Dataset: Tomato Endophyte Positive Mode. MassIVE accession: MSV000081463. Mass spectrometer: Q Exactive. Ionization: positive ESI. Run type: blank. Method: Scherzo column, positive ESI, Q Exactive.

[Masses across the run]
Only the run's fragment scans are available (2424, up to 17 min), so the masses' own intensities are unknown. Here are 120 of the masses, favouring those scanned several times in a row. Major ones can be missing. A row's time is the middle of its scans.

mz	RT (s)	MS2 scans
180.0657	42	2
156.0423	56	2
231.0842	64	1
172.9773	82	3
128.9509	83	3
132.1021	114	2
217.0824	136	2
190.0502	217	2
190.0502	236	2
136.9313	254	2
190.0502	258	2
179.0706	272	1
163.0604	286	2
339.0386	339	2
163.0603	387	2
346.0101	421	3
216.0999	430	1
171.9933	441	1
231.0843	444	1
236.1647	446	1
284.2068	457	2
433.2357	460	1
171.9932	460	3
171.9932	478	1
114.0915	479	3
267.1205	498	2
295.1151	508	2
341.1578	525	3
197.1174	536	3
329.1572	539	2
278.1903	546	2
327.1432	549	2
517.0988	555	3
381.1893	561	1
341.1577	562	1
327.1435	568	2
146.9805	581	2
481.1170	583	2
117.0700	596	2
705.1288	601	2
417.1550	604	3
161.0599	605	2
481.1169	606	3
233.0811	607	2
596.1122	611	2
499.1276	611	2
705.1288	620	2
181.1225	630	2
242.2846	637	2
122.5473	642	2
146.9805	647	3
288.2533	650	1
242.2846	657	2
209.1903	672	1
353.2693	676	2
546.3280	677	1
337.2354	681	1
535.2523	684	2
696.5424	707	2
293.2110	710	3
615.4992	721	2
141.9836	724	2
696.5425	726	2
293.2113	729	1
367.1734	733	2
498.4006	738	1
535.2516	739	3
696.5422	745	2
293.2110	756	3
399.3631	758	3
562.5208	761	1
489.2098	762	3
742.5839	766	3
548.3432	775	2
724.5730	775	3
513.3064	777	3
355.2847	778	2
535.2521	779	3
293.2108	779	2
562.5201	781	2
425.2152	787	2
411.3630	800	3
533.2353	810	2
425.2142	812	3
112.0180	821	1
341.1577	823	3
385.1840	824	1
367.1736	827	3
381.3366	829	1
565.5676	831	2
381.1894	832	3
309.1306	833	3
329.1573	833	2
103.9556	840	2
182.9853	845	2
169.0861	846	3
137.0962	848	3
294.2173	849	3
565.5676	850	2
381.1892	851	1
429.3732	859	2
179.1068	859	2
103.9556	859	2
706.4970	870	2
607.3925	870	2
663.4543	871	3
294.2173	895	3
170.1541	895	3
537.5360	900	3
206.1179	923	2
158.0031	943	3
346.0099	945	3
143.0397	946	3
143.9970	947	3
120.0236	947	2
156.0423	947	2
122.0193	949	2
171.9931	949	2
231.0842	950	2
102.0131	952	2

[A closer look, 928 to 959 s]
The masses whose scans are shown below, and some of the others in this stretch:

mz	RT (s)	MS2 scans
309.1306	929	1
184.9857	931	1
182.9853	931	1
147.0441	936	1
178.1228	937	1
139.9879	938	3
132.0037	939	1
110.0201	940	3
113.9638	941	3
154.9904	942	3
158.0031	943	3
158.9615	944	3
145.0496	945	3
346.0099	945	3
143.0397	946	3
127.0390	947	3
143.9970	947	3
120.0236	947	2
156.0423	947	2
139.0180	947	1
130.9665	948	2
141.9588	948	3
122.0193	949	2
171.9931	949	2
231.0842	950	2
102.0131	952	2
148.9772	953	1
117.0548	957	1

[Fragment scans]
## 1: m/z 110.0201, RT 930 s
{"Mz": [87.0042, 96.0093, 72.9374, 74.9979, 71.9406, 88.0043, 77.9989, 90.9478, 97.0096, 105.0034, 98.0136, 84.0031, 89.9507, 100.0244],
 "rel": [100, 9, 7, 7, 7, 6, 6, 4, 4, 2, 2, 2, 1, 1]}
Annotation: Reads as inorganic or metal-containing ion. Estimated probability 0.92.

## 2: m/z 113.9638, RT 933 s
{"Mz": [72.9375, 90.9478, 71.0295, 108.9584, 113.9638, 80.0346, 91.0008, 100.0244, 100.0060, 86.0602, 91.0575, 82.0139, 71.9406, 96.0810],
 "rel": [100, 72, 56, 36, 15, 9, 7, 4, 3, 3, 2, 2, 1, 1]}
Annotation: Probably not a sample metabolite as such: iron adduct ion, FeC2H4NO+. Estimated probability 0.97.

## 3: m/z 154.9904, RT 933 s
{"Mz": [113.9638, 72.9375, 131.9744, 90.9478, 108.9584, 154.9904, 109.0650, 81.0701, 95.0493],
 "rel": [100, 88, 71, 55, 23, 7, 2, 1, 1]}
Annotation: Reads as inorganic or metal-containing ion. Estimated probability 0.80.

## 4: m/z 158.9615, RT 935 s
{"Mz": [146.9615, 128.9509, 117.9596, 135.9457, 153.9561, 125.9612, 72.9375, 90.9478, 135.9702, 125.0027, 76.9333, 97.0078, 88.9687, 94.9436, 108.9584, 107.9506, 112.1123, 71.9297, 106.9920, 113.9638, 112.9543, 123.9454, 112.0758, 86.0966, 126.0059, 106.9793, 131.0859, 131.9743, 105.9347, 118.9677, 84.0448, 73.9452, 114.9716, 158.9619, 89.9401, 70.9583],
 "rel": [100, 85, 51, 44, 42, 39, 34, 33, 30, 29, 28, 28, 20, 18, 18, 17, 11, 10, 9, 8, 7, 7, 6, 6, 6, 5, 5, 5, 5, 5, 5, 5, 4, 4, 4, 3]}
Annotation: Reads as salt cluster ion. Estimated probability 0.80.

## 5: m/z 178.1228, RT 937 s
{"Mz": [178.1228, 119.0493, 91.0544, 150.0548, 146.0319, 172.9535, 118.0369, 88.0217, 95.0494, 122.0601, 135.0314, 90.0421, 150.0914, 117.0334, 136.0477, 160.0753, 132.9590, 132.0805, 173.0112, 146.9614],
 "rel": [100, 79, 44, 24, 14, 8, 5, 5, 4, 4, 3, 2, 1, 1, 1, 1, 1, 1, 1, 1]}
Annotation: Composition C11H16NO+; not identified further. A better scan would help confirm this. Estimated probability 0.98.
Possible structures for C11H16NO [M]+ (probability): [(E)-2-(4-hydroxyphenyl)ethenyl]-trimethylazanium, C[N+](C)(C)C=Cc1ccc(O)cc1: 11%; trimethyl(phenacyl)azanium, C[N+](C)(C)CC(=O)c1ccccc1: 9%; trimethyl-(4-methylbenzoyl)azanium, Cc1ccc(C(=O)[N+](C)(C)C)cc1: 5%; (2-formylphenyl)methyl-trimethylazanium, C[N+](C)(C)Cc1ccccc1C=O: 5%; something else: 70%

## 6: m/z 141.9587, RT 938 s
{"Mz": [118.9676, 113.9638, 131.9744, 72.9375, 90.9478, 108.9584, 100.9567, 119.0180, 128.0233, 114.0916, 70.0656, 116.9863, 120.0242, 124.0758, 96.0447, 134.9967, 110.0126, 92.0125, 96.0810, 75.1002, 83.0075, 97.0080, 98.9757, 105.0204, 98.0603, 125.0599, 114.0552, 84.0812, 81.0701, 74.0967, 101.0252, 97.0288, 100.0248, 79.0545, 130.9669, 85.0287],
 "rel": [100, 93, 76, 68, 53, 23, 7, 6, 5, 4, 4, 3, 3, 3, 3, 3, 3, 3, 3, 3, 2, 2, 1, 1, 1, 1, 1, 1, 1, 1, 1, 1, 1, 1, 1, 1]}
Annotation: Reads as inorganic or metal-containing ion. Estimated probability 0.80.

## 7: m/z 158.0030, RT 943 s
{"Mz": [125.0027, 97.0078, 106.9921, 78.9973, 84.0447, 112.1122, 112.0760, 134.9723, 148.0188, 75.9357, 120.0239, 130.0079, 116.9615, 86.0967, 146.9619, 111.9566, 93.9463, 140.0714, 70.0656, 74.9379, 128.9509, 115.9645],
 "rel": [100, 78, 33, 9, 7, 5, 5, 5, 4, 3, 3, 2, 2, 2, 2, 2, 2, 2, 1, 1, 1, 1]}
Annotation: Unassigned.

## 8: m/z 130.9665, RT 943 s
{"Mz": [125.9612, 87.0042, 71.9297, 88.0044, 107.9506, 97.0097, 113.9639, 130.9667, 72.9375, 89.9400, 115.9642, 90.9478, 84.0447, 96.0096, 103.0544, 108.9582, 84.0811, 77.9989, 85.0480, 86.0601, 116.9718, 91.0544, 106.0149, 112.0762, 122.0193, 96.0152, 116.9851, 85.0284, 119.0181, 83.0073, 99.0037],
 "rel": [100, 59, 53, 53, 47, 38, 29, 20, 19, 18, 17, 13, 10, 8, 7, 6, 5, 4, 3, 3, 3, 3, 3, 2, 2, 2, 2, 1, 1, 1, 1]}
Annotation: Probably not a sample metabolite as such: iron adduct ion, FeC2H5NO2+. Estimated probability 0.97.

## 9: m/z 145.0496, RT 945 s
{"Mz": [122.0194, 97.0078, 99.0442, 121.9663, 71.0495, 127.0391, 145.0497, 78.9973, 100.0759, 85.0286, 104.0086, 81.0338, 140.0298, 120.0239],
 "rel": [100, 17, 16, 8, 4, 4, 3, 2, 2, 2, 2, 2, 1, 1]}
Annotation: Composition C6H9O4+; not identified further. Much of the strong signal is not assigned to this ion.

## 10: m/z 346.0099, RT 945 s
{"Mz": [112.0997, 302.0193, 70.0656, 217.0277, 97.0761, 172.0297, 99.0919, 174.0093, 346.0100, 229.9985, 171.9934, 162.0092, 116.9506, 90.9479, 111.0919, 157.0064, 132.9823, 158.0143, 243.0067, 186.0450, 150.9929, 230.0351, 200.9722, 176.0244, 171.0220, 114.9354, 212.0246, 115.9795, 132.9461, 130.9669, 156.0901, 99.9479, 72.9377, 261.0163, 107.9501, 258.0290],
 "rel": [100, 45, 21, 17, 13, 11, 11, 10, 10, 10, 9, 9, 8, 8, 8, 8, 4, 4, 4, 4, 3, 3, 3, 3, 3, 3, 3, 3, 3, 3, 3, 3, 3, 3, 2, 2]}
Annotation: Precursor loses CO2 to 302.0193. Small ions: 111.0919 C6H11N2+, 99.0919 C5H11N2+, 97.0761 C5H9N2+, 70.0656 C4H8N+.

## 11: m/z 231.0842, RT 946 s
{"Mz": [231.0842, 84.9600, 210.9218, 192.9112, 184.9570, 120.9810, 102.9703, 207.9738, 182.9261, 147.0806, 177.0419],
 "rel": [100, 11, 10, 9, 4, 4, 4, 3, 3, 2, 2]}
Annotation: Reads as inorganic or metal-containing ion. A better scan would help confirm this. Estimated probability 0.78.

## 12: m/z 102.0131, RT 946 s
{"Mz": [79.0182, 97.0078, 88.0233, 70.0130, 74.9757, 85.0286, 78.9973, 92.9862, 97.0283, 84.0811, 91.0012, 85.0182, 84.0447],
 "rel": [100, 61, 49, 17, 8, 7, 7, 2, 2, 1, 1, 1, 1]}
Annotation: No annotation.

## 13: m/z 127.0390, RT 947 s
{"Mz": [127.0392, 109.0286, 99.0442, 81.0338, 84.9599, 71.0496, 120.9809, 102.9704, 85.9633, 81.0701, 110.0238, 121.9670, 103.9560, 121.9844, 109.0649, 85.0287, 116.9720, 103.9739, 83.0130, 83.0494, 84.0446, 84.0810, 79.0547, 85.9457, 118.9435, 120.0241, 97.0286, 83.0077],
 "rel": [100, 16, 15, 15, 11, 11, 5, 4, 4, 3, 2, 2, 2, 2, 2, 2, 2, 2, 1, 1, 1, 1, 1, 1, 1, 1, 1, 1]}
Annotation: Composition C6H7O3+; not identified further. A better scan would help confirm this. Estimated probability 0.98.

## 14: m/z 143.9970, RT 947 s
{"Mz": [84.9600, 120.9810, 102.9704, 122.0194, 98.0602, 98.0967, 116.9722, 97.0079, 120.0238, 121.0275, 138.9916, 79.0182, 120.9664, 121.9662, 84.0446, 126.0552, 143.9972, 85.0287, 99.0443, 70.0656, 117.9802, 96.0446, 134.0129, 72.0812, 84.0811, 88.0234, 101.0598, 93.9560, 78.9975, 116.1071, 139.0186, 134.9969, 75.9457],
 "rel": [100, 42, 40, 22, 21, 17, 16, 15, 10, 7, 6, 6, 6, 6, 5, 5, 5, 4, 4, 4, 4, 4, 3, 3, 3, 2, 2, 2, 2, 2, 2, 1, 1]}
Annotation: Reads as inorganic or metal-containing ion. Estimated probability 0.80.

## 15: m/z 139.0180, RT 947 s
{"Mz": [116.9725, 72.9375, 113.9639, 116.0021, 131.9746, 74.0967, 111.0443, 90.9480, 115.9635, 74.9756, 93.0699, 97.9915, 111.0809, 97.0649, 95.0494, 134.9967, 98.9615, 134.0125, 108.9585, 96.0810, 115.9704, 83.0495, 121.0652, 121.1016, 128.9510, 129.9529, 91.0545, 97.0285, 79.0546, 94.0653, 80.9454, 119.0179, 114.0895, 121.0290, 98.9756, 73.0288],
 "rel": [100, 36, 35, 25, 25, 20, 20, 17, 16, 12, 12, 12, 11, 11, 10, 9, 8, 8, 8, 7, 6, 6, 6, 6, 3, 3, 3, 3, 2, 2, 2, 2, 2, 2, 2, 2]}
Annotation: Reads as inorganic or metal-containing ion. Estimated probability 0.80.

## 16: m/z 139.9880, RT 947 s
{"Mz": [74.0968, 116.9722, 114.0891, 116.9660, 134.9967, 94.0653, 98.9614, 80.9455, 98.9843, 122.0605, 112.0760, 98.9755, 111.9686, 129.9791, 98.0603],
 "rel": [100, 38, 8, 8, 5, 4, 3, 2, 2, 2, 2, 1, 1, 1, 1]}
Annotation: Reads as inorganic or metal-containing ion. A better scan would help confirm this. Estimated probability 0.78.

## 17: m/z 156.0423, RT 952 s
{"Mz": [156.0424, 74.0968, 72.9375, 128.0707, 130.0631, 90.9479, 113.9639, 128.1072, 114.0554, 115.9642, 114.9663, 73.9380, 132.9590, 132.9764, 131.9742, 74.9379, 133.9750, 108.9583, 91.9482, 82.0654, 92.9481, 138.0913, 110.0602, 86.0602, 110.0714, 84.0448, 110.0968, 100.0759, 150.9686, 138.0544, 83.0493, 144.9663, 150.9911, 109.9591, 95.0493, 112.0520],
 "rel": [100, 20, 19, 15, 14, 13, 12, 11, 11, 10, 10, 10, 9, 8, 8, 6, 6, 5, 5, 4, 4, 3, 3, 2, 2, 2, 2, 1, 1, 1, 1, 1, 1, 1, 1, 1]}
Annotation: Reads as inorganic or metal-containing ion. A better scan would help confirm this. Estimated probability 0.78.

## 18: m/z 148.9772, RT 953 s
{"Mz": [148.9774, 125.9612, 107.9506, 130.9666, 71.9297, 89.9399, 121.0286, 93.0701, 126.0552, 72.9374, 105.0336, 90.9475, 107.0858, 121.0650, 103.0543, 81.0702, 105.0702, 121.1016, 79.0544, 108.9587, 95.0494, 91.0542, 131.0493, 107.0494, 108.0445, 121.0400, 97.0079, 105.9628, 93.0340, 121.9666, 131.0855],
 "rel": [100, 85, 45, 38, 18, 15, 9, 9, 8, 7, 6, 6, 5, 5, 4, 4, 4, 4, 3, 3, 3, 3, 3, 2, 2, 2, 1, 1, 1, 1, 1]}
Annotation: Probably not a sample metabolite as such: iron adduct ion, FeC2H7NO3+. Estimated probability 0.97.

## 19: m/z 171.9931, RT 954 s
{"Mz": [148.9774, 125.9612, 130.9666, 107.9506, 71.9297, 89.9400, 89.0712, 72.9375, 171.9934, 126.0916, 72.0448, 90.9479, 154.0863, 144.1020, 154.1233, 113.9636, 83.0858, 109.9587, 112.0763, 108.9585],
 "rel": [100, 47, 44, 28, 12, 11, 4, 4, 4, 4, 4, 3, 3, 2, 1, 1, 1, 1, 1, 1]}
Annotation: Probably not a sample metabolite as such: iron adduct ion, FeC4H8N2O2+. Estimated probability 0.90.

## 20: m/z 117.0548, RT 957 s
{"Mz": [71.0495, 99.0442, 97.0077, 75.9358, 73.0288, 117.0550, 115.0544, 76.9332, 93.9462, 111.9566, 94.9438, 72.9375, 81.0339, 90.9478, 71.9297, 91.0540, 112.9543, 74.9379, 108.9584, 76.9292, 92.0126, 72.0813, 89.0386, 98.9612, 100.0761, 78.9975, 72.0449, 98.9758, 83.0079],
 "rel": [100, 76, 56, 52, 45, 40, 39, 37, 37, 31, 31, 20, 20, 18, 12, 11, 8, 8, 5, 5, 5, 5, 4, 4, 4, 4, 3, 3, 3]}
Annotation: Ion C5H9O3+, likely [M+H]+ of C5H8O3; structure open.

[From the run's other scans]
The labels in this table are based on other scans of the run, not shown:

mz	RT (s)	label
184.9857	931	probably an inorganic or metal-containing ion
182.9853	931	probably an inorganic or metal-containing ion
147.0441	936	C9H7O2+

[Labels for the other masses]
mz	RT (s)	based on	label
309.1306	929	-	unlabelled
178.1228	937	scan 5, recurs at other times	probably C11H16NO+ (perhaps background, or a peak's tail)
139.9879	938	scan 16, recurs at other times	probably an inorganic or metal-containing ion (perhaps background, or a peak's tail)
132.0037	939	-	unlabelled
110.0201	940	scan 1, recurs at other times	probably an inorganic or metal-containing ion (perhaps background, or a peak's tail)
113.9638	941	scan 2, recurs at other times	probably an iron adduct ion (perhaps background, or a peak's tail)
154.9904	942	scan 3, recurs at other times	probably an inorganic or metal-containing ion (perhaps background, or a peak's tail)
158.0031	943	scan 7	unlabelled
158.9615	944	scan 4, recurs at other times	probably a salt cluster ion (perhaps background, or a peak's tail)
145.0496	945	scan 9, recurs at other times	probably C6H9O4+ (the spectrum may be mixed) (perhaps background, or a peak's tail)
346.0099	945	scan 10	unlabelled
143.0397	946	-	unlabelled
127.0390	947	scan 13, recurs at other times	probably C6H7O3+ (perhaps background, or a peak's tail)
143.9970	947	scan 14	probably an inorganic or metal-containing ion
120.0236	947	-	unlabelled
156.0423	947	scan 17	probably an inorganic or metal-containing ion
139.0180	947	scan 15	probably an inorganic or metal-containing ion
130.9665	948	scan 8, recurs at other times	probably an iron adduct ion (perhaps background, or a peak's tail)
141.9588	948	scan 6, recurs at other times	probably an inorganic or metal-containing ion (perhaps background, or a peak's tail)
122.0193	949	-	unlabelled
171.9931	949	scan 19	probably an iron adduct ion
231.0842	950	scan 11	probably an inorganic or metal-containing ion
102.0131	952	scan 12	unlabelled
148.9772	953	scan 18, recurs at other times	probably an iron adduct ion (perhaps background, or a peak's tail)
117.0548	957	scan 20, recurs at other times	probably C5H8O3 [M+H]+ (perhaps background, or a peak's tail)